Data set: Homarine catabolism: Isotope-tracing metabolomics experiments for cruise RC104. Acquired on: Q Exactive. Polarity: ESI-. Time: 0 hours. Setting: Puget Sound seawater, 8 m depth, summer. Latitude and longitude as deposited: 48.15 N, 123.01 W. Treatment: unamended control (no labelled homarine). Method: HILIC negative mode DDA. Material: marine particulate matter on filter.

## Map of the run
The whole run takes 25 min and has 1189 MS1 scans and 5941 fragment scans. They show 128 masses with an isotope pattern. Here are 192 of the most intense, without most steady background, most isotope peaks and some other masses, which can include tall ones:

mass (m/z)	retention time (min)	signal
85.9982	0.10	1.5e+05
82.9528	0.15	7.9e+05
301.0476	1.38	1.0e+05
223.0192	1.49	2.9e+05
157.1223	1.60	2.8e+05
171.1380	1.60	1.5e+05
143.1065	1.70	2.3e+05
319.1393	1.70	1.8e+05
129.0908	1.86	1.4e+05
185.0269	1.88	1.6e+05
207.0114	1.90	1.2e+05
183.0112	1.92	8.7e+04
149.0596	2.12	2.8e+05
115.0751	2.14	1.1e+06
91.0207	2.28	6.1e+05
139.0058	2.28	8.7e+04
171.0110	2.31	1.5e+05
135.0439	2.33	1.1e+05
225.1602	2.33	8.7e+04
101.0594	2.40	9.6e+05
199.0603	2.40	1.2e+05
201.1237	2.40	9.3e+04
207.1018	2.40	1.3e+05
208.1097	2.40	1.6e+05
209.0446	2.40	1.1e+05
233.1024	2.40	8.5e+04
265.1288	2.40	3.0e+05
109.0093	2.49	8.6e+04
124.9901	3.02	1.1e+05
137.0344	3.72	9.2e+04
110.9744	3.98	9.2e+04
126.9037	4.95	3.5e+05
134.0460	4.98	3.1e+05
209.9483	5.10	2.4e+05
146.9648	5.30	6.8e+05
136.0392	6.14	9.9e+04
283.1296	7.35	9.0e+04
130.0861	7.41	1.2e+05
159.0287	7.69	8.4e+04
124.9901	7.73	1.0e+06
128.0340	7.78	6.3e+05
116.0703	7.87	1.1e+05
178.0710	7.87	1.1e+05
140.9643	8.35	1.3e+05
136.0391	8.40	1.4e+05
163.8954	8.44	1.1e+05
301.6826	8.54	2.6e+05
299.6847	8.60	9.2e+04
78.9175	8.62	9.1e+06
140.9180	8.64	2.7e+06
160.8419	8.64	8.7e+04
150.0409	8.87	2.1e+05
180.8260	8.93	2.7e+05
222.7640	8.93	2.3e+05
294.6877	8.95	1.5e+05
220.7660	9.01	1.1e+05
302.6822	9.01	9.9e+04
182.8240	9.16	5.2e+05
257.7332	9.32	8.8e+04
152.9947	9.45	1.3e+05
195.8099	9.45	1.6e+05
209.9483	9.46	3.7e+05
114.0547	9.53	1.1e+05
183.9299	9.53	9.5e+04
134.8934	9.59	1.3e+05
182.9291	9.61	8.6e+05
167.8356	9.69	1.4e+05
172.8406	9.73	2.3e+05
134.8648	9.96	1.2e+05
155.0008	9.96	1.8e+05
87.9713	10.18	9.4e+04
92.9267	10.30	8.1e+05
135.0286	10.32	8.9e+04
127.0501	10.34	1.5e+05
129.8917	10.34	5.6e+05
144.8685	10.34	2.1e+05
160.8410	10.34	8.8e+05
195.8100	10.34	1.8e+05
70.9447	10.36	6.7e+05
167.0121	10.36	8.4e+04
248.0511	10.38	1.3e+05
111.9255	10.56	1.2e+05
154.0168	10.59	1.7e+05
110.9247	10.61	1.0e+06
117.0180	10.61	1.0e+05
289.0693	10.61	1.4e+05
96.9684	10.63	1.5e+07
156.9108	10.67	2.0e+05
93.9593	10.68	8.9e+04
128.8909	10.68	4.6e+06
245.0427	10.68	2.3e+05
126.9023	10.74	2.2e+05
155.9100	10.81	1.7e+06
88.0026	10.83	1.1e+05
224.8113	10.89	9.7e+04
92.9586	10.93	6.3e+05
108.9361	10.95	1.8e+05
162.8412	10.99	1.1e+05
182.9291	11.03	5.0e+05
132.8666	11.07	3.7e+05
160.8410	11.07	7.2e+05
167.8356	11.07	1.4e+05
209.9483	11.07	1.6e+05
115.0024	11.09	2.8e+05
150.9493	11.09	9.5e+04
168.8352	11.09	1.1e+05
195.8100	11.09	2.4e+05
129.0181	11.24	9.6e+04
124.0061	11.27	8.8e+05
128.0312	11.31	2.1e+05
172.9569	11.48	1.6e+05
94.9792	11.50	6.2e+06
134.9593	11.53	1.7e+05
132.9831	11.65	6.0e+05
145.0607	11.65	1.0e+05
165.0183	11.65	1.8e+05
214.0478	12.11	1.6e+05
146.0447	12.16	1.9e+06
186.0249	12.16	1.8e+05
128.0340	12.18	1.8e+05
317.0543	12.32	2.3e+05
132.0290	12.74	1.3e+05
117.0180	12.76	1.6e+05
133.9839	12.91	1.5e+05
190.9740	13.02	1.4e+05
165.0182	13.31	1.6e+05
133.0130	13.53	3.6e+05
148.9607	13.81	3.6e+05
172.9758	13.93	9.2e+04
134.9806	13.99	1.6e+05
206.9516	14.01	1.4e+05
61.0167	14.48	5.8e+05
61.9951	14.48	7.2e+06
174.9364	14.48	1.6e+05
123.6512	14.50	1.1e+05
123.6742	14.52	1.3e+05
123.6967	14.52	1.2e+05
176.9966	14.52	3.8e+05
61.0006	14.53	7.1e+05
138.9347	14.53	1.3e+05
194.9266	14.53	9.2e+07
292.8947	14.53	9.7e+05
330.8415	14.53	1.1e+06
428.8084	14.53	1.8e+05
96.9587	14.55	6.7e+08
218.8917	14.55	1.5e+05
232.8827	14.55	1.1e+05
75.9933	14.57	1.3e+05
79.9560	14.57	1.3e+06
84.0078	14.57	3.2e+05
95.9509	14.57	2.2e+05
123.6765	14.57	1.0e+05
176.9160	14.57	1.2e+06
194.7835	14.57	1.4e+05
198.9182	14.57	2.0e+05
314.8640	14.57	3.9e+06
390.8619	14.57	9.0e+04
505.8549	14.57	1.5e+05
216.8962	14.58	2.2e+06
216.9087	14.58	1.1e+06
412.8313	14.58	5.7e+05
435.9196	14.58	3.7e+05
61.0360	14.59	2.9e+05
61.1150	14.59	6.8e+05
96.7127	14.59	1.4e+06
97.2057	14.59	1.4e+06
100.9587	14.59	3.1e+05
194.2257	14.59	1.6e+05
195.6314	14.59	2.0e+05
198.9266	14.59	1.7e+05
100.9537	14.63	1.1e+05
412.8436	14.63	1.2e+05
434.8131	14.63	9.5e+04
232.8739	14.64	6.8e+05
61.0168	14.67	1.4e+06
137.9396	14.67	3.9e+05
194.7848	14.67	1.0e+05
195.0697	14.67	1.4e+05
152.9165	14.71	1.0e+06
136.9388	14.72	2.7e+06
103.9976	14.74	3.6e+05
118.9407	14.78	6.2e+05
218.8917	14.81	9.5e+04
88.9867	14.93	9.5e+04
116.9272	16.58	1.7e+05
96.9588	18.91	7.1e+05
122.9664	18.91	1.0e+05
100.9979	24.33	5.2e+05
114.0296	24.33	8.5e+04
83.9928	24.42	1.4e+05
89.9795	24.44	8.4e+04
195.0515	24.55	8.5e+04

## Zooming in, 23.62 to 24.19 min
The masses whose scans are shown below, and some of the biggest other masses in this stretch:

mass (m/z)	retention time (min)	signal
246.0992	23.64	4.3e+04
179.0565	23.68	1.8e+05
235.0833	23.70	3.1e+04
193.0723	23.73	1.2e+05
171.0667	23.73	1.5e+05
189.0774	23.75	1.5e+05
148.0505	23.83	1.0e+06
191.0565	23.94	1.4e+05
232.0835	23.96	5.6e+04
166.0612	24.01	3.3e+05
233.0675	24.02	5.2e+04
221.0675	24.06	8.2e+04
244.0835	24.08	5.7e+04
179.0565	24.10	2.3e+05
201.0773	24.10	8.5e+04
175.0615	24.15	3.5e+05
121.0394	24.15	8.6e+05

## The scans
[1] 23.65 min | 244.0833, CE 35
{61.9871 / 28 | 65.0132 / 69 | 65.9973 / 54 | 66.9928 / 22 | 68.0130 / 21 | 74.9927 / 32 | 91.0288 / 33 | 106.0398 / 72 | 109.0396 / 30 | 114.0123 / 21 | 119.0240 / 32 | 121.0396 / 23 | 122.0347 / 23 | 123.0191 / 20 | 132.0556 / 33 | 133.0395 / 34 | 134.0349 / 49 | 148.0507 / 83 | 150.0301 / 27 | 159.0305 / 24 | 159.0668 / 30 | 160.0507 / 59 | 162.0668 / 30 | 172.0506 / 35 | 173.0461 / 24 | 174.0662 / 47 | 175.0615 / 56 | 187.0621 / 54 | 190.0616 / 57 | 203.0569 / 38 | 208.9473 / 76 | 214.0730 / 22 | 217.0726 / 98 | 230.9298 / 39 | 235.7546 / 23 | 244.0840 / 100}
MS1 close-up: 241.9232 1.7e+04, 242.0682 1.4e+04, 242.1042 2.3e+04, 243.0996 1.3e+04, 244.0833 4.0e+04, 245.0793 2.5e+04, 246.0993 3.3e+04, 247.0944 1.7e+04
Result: Mass differences fit HCN to 217.0726, CH2O to 214.0730. Ion formula probably C11H10N5O2-. A better scan would help confirm this.

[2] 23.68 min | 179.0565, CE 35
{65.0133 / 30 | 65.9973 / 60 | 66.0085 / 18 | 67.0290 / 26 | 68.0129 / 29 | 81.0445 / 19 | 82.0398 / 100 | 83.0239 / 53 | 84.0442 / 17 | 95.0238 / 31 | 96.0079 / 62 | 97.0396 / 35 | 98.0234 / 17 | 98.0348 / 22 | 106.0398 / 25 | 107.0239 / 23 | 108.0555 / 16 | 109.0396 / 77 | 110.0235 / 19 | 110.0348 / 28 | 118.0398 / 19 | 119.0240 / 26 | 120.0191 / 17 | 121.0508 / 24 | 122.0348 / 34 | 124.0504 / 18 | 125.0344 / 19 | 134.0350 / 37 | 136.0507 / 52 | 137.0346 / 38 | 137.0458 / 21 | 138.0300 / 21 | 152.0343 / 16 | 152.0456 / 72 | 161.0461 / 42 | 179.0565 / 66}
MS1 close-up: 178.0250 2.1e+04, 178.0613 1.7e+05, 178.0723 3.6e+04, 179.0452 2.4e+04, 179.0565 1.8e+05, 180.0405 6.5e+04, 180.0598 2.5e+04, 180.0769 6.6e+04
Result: Mass differences fit H2O to 161.0461, HCN to 152.0456, HNCO to 136.0507, CH3NO to 134.0350. Fragments with one fitting formula: 161.0461 C6H9O5-, 121.0508 C4H9O4-. No confident formula. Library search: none.

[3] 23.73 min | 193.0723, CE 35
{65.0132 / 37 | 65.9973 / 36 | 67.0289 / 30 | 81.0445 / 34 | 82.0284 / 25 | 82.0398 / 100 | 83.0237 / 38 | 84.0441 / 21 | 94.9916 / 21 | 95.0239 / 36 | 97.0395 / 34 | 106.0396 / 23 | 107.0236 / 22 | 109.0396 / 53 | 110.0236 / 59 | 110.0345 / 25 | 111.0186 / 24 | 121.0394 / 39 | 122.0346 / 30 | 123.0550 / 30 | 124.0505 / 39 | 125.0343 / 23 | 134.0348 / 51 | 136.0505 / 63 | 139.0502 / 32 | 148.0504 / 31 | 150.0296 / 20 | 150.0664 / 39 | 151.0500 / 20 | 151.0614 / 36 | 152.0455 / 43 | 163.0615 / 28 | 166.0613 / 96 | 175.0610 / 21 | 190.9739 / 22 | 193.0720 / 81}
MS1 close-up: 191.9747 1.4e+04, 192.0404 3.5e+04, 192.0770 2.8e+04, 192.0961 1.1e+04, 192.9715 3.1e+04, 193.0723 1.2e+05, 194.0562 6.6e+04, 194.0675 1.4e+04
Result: Mass differences fit HCN to 166.0613, C2H2O to 151.0614, HNCO to 150.0664, CH3NO to 148.0504. Ion formula probably C8H9N4O2-. A better scan would help confirm this.

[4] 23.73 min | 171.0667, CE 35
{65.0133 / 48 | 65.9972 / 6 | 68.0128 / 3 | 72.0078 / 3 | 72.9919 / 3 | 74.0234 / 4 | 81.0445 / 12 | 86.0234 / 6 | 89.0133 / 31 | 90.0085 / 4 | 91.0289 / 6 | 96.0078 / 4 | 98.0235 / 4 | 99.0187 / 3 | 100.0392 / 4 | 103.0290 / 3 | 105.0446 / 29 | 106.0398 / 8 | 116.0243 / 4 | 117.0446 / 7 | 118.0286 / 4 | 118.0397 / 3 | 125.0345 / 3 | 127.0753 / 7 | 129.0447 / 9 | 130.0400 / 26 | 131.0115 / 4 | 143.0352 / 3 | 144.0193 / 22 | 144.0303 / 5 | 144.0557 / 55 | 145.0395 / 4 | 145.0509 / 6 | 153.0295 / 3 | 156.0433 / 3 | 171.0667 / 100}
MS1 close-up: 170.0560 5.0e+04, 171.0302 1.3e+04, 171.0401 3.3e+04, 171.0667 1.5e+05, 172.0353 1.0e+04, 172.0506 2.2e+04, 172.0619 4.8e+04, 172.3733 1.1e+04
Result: Mass differences fit HCN to 144.0557. Fragments with one fitting formula: 145.0509 C6H9O4-, 143.0352 C6H7O4-. No confident formula. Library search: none.

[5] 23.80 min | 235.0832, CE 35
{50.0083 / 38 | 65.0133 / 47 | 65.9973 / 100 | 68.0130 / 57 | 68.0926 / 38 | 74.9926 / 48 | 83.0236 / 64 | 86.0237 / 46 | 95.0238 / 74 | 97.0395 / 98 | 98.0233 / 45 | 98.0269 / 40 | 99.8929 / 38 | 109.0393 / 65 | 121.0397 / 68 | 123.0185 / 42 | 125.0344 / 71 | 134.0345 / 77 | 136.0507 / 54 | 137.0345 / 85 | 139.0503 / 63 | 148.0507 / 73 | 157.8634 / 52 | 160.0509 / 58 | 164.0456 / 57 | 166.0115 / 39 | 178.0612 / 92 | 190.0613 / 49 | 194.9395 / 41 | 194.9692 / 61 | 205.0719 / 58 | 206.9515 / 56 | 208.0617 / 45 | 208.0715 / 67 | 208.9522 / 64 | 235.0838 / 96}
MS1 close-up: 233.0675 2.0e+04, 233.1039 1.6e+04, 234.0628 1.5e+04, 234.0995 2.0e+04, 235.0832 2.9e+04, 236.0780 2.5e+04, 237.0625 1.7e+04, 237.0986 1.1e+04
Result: Mass differences fit C2H5NO2 to 160.0509. Ion formula probably C10H11N4O3-. A better scan would help confirm this.

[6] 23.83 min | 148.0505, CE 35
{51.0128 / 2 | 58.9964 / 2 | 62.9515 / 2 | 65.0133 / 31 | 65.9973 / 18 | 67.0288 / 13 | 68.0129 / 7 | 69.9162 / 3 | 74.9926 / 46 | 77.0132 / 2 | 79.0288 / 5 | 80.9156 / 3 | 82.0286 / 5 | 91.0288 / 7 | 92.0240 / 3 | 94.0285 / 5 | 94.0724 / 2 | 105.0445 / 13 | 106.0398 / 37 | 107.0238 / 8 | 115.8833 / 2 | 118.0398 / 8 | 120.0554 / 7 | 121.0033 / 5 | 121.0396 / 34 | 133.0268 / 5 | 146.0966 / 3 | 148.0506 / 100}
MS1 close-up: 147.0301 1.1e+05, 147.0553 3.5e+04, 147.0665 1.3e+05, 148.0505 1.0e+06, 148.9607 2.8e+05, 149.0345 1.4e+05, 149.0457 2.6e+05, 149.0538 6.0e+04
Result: Mass differences fit HCN to 121.0396, CH2O to 118.0398, C2H2O to 106.0398, HNCO to 105.0445. No confident formula. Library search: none.

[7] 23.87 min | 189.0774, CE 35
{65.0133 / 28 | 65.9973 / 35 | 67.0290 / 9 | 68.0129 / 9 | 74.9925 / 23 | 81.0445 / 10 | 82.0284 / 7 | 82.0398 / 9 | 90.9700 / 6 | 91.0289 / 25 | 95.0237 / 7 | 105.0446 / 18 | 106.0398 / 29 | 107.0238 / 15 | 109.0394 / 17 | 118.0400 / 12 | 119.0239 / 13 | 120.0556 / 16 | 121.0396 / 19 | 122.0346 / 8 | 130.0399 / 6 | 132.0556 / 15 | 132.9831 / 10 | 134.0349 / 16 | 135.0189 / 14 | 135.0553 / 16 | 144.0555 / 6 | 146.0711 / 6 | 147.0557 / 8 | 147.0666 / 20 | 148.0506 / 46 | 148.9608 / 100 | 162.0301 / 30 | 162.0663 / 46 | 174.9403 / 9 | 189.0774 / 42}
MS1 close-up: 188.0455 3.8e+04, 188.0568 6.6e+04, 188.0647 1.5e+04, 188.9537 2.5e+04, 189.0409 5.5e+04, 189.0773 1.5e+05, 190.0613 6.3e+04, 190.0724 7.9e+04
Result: Mass differences fit HCN to 162.0663, C2H2O to 147.0666. Fragments with one fitting formula: 147.0666 C6H11O4-. No confident formula. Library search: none.

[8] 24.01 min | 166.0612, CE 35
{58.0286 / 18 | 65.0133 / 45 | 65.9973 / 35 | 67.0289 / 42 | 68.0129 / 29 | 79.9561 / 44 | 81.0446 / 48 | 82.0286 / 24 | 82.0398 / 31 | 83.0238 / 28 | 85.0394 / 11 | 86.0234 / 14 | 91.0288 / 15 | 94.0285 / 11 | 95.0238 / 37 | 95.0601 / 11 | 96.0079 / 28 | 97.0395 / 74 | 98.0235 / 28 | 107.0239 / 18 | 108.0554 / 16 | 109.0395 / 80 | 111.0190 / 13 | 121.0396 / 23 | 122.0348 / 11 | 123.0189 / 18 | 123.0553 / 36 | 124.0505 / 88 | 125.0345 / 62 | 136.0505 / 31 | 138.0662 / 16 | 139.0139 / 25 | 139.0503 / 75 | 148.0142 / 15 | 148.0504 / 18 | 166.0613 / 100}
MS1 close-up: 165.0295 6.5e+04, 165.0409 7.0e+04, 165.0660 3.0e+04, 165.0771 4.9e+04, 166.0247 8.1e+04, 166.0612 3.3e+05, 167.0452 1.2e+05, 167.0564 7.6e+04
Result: Mass differences fit HCN to 139.0503, CH2O to 136.0505, C2H2O to 124.0505, HNCO to 123.0553. No confident formula. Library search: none.

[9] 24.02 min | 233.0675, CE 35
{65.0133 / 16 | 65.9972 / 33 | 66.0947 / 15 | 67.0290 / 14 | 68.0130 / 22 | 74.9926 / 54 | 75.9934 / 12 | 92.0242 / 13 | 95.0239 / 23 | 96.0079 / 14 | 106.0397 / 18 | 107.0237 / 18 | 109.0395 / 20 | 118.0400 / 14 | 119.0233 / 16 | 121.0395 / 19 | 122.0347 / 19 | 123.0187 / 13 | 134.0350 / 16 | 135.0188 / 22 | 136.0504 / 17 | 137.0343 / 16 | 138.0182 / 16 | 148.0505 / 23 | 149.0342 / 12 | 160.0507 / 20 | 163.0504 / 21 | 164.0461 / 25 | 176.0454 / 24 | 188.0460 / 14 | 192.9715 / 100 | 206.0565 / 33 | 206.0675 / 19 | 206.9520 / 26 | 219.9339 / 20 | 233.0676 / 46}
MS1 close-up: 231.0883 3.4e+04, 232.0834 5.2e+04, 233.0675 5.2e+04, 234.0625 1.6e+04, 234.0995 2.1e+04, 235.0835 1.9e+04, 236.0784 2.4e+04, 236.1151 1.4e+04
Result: Mass differences fit HCN to 206.0565, CH3NO to 188.0460. Ion formula probably C10H9N4O3-. A better scan would help confirm this.

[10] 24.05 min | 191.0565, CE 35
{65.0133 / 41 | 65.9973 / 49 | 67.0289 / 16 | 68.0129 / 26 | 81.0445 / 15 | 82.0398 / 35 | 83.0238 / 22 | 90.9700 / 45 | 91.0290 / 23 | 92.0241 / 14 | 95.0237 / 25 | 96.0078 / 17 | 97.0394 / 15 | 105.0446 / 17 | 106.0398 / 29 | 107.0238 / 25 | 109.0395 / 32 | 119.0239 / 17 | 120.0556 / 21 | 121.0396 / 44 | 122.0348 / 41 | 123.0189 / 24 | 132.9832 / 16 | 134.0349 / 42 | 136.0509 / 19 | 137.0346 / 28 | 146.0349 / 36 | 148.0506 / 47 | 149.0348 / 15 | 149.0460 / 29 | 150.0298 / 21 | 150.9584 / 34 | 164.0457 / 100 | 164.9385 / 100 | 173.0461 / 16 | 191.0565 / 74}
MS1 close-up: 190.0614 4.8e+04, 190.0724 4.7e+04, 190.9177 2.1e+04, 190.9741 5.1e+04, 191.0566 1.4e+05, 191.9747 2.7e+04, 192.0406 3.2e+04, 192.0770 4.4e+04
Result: Mass differences fit HCN to 164.0457, C2H2O to 149.0460, HNCO to 148.0506, CH3NO to 146.0349. Fragments with one fitting formula: 173.0461 C7H9O5-, 149.0460 C5H9O5-. No confident formula. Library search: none.

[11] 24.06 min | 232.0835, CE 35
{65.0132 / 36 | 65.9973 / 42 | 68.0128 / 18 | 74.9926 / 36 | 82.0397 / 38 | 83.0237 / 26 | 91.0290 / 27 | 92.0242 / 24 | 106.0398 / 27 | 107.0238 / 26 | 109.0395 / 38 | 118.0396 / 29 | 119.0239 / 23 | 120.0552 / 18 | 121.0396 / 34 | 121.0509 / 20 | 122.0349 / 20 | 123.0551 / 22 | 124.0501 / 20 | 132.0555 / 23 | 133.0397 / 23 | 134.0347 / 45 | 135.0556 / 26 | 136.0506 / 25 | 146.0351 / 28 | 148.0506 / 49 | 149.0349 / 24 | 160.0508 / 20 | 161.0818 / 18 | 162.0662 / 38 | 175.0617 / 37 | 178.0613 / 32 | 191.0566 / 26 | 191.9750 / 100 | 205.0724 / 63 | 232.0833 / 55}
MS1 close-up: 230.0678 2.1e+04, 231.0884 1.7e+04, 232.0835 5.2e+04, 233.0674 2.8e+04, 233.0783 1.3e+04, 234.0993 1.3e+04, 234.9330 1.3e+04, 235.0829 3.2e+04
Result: Mass differences fit HCN to 205.0724. Fragments with one fitting formula: 121.0509 C4H9O4-. No confident formula. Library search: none.

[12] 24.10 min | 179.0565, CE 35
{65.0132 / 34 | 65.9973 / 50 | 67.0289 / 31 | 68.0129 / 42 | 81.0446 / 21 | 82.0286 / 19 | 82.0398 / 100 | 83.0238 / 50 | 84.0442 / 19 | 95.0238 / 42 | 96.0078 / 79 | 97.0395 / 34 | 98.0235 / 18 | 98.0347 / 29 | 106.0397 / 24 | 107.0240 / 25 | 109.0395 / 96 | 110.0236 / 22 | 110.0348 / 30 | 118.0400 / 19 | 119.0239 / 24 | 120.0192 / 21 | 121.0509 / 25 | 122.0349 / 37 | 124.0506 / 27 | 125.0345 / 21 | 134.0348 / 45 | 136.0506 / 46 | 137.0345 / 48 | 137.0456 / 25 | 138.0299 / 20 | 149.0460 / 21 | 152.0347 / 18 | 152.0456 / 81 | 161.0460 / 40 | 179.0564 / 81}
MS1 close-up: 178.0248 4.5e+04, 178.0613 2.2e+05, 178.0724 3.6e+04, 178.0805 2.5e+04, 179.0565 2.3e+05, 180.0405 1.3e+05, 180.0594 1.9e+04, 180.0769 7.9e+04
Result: Mass differences fit H2O to 161.0460, HCN to 152.0456, HNCO to 136.0506, CH3NO to 134.0348. Fragments with one fitting formula: 161.0460 C6H9O5-, 149.0460 C5H9O5-, 121.0509 C4H9O4-. No confident formula. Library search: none.

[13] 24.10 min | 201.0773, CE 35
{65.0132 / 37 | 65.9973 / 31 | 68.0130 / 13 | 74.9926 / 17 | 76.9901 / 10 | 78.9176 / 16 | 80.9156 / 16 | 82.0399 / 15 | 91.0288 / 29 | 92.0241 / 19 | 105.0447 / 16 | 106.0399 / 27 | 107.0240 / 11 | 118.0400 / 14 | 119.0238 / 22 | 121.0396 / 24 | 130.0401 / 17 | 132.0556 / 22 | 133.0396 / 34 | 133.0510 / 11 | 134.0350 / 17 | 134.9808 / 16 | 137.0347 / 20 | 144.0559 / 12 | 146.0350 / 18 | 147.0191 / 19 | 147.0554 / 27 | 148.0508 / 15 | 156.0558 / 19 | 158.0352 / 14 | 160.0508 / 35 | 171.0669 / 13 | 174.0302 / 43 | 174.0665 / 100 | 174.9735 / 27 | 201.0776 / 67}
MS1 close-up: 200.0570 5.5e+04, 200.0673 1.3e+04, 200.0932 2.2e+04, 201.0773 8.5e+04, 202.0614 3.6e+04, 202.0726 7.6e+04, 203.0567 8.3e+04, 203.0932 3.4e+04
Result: Mass differences fit HCN to 174.0665, CH2O to 171.0669, CH3NO to 156.0558. Fragments with one fitting formula: 171.0669 C8H11O4-, 133.0510 C5H9O4-. No confident formula. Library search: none.

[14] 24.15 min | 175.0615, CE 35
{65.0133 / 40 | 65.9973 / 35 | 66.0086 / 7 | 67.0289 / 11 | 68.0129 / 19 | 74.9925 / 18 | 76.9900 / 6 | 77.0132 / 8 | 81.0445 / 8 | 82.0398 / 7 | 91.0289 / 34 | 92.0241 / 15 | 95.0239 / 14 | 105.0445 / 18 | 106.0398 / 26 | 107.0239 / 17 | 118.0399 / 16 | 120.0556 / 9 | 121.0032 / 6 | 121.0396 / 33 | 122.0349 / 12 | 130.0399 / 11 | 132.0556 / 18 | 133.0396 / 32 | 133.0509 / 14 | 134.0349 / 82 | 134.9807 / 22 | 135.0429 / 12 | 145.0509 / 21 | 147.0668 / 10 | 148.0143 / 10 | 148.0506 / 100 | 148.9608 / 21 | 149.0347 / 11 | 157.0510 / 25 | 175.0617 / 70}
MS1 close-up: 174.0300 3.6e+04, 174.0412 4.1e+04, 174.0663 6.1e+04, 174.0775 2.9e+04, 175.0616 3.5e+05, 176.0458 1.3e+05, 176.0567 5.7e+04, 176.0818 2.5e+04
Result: Mass differences fit H2O to 157.0510, CH2O to 145.0509, C2H2O to 133.0509. Ion formula probably C7H11O5-. Some main peaks are unassigned, so the spectrum may be mixed.

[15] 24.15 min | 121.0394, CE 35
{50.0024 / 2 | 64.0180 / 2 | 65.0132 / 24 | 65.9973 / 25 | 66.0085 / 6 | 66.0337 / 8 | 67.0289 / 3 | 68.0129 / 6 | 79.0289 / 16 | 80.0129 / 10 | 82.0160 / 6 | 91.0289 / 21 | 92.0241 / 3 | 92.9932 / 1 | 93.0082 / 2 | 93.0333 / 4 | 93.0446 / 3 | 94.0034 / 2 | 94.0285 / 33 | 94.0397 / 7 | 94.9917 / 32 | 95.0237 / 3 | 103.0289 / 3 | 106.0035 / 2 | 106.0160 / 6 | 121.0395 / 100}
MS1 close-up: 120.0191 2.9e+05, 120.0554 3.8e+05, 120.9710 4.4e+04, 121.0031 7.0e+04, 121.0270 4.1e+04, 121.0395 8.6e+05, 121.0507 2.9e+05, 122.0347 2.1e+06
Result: Mass differences fit HCN to 94.0285, CO to 93.0446, CH2O to 91.0289, C2H2O to 79.0289. No confident formula. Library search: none.

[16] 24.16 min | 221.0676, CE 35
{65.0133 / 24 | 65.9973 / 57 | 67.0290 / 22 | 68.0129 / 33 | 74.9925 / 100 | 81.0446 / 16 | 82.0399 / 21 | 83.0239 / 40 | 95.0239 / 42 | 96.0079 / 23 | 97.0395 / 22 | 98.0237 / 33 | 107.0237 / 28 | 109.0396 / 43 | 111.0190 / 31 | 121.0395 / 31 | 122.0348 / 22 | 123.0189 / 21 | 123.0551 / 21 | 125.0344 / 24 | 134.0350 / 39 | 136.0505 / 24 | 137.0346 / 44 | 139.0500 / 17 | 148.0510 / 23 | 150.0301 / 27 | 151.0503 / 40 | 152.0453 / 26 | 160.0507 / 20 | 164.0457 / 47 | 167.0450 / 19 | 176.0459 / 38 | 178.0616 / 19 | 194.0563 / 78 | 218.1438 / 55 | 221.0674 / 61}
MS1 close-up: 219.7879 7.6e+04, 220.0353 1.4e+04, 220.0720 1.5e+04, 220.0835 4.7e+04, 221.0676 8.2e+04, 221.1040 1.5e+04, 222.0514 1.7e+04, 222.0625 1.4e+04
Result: Mass differences fit HNCO to 178.0616, CH3NO to 176.0459. No confident formula. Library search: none.

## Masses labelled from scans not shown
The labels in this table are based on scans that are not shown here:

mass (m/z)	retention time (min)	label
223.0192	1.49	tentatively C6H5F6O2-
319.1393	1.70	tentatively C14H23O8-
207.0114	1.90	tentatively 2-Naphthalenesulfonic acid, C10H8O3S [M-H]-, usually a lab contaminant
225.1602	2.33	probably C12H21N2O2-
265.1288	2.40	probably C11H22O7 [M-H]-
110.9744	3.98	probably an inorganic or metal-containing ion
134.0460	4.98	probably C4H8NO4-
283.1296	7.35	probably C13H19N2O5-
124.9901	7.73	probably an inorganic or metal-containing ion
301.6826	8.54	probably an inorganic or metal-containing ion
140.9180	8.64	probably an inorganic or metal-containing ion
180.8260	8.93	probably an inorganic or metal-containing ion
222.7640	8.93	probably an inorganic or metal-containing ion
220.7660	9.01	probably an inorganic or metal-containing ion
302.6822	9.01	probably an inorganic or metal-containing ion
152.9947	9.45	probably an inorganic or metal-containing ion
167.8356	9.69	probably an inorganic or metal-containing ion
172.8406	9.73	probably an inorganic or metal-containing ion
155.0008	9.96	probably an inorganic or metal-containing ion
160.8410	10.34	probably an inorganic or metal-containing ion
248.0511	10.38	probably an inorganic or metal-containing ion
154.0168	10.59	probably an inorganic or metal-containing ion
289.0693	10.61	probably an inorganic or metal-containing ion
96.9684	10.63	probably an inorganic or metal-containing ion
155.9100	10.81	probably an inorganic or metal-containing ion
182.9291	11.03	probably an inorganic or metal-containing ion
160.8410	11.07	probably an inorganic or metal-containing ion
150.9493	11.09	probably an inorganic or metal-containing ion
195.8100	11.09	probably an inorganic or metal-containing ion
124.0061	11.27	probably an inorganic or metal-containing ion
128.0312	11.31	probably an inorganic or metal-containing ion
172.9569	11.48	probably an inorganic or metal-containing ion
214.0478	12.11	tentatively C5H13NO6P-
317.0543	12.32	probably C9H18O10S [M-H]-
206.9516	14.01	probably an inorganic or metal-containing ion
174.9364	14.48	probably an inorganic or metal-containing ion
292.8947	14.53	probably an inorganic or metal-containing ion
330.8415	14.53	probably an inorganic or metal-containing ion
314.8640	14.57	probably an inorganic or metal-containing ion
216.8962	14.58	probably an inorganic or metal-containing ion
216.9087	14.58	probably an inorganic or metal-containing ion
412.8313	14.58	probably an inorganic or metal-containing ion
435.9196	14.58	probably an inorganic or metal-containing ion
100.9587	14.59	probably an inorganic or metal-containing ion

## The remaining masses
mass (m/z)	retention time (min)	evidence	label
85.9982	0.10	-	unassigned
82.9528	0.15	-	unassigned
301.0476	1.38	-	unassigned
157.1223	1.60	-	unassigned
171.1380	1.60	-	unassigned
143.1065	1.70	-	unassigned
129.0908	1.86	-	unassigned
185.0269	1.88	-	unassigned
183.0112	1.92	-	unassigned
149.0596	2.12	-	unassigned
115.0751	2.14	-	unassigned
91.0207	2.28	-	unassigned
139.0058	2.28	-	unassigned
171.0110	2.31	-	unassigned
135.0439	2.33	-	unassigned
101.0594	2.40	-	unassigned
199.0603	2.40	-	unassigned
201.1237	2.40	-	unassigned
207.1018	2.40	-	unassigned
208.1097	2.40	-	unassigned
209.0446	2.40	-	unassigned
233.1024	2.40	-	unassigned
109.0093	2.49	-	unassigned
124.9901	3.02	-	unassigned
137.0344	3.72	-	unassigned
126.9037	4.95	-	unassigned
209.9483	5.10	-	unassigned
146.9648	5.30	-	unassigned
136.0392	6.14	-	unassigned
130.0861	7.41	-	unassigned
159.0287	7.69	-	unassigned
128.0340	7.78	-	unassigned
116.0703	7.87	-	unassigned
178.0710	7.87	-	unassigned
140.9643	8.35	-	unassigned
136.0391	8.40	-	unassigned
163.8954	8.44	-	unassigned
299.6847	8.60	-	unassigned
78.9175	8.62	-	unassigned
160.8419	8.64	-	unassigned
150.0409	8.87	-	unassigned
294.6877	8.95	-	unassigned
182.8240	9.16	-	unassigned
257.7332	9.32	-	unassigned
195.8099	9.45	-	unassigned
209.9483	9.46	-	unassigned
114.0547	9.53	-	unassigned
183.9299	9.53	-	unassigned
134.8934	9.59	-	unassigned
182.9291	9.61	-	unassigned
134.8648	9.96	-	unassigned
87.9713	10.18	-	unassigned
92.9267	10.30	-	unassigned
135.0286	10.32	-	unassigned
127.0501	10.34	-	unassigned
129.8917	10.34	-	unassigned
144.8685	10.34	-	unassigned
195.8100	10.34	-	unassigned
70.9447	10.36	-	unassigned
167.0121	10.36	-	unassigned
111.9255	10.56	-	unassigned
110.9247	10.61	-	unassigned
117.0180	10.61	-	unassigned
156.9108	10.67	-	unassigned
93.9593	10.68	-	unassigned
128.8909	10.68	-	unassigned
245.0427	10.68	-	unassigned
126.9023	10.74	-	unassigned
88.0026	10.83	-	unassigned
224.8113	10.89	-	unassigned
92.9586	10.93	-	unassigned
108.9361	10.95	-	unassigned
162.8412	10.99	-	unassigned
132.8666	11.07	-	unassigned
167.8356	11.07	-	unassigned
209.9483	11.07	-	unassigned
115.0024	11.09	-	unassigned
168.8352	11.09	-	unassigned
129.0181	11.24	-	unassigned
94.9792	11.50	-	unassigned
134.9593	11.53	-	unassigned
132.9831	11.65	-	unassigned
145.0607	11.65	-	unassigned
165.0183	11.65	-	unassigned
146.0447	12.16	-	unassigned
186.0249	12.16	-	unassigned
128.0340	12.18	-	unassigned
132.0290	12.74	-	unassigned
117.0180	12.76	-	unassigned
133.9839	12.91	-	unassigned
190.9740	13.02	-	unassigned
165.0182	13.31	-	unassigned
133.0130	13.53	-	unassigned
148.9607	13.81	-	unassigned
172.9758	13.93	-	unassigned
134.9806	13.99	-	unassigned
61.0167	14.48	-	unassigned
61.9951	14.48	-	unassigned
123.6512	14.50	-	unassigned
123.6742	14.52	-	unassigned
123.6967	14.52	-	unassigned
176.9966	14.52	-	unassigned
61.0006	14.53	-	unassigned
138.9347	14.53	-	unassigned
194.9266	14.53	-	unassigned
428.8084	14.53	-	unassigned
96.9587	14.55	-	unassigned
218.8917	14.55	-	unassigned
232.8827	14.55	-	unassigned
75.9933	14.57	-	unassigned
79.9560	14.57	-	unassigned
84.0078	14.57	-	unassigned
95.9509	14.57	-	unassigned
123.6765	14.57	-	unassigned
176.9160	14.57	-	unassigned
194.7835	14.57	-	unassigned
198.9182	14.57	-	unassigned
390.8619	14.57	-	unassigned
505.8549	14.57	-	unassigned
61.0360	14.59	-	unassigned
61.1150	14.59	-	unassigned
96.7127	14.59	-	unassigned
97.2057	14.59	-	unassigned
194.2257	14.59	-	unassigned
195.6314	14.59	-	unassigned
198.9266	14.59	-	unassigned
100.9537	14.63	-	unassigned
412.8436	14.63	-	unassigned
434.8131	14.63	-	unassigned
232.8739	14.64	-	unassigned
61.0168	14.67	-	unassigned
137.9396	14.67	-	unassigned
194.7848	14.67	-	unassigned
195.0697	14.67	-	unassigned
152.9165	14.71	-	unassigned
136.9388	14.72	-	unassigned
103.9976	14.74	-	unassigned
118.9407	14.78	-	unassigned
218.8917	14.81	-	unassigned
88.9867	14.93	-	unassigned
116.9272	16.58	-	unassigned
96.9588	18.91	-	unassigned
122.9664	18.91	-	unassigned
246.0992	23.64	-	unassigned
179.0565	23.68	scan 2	unassigned
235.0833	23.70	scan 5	tentatively C10H11N4O3-
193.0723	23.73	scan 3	tentatively C8H9N4O2-
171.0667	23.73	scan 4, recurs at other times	unassigned (perhaps background, or a peak's tail)
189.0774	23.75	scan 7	unassigned
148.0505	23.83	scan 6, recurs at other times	unassigned (perhaps background, or a peak's tail)
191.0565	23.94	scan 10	unassigned
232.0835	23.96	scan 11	unassigned
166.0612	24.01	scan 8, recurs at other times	unassigned (perhaps background, or a peak's tail)
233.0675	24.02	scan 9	tentatively C10H9N4O3-
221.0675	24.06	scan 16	unassigned
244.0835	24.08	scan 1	tentatively C11H10N5O2-
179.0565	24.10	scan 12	unassigned
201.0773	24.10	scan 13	unassigned
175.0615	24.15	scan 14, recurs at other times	tentatively C7H11O5- (the spectrum may be mixed) (perhaps background, or a peak's tail)
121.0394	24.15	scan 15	unassigned
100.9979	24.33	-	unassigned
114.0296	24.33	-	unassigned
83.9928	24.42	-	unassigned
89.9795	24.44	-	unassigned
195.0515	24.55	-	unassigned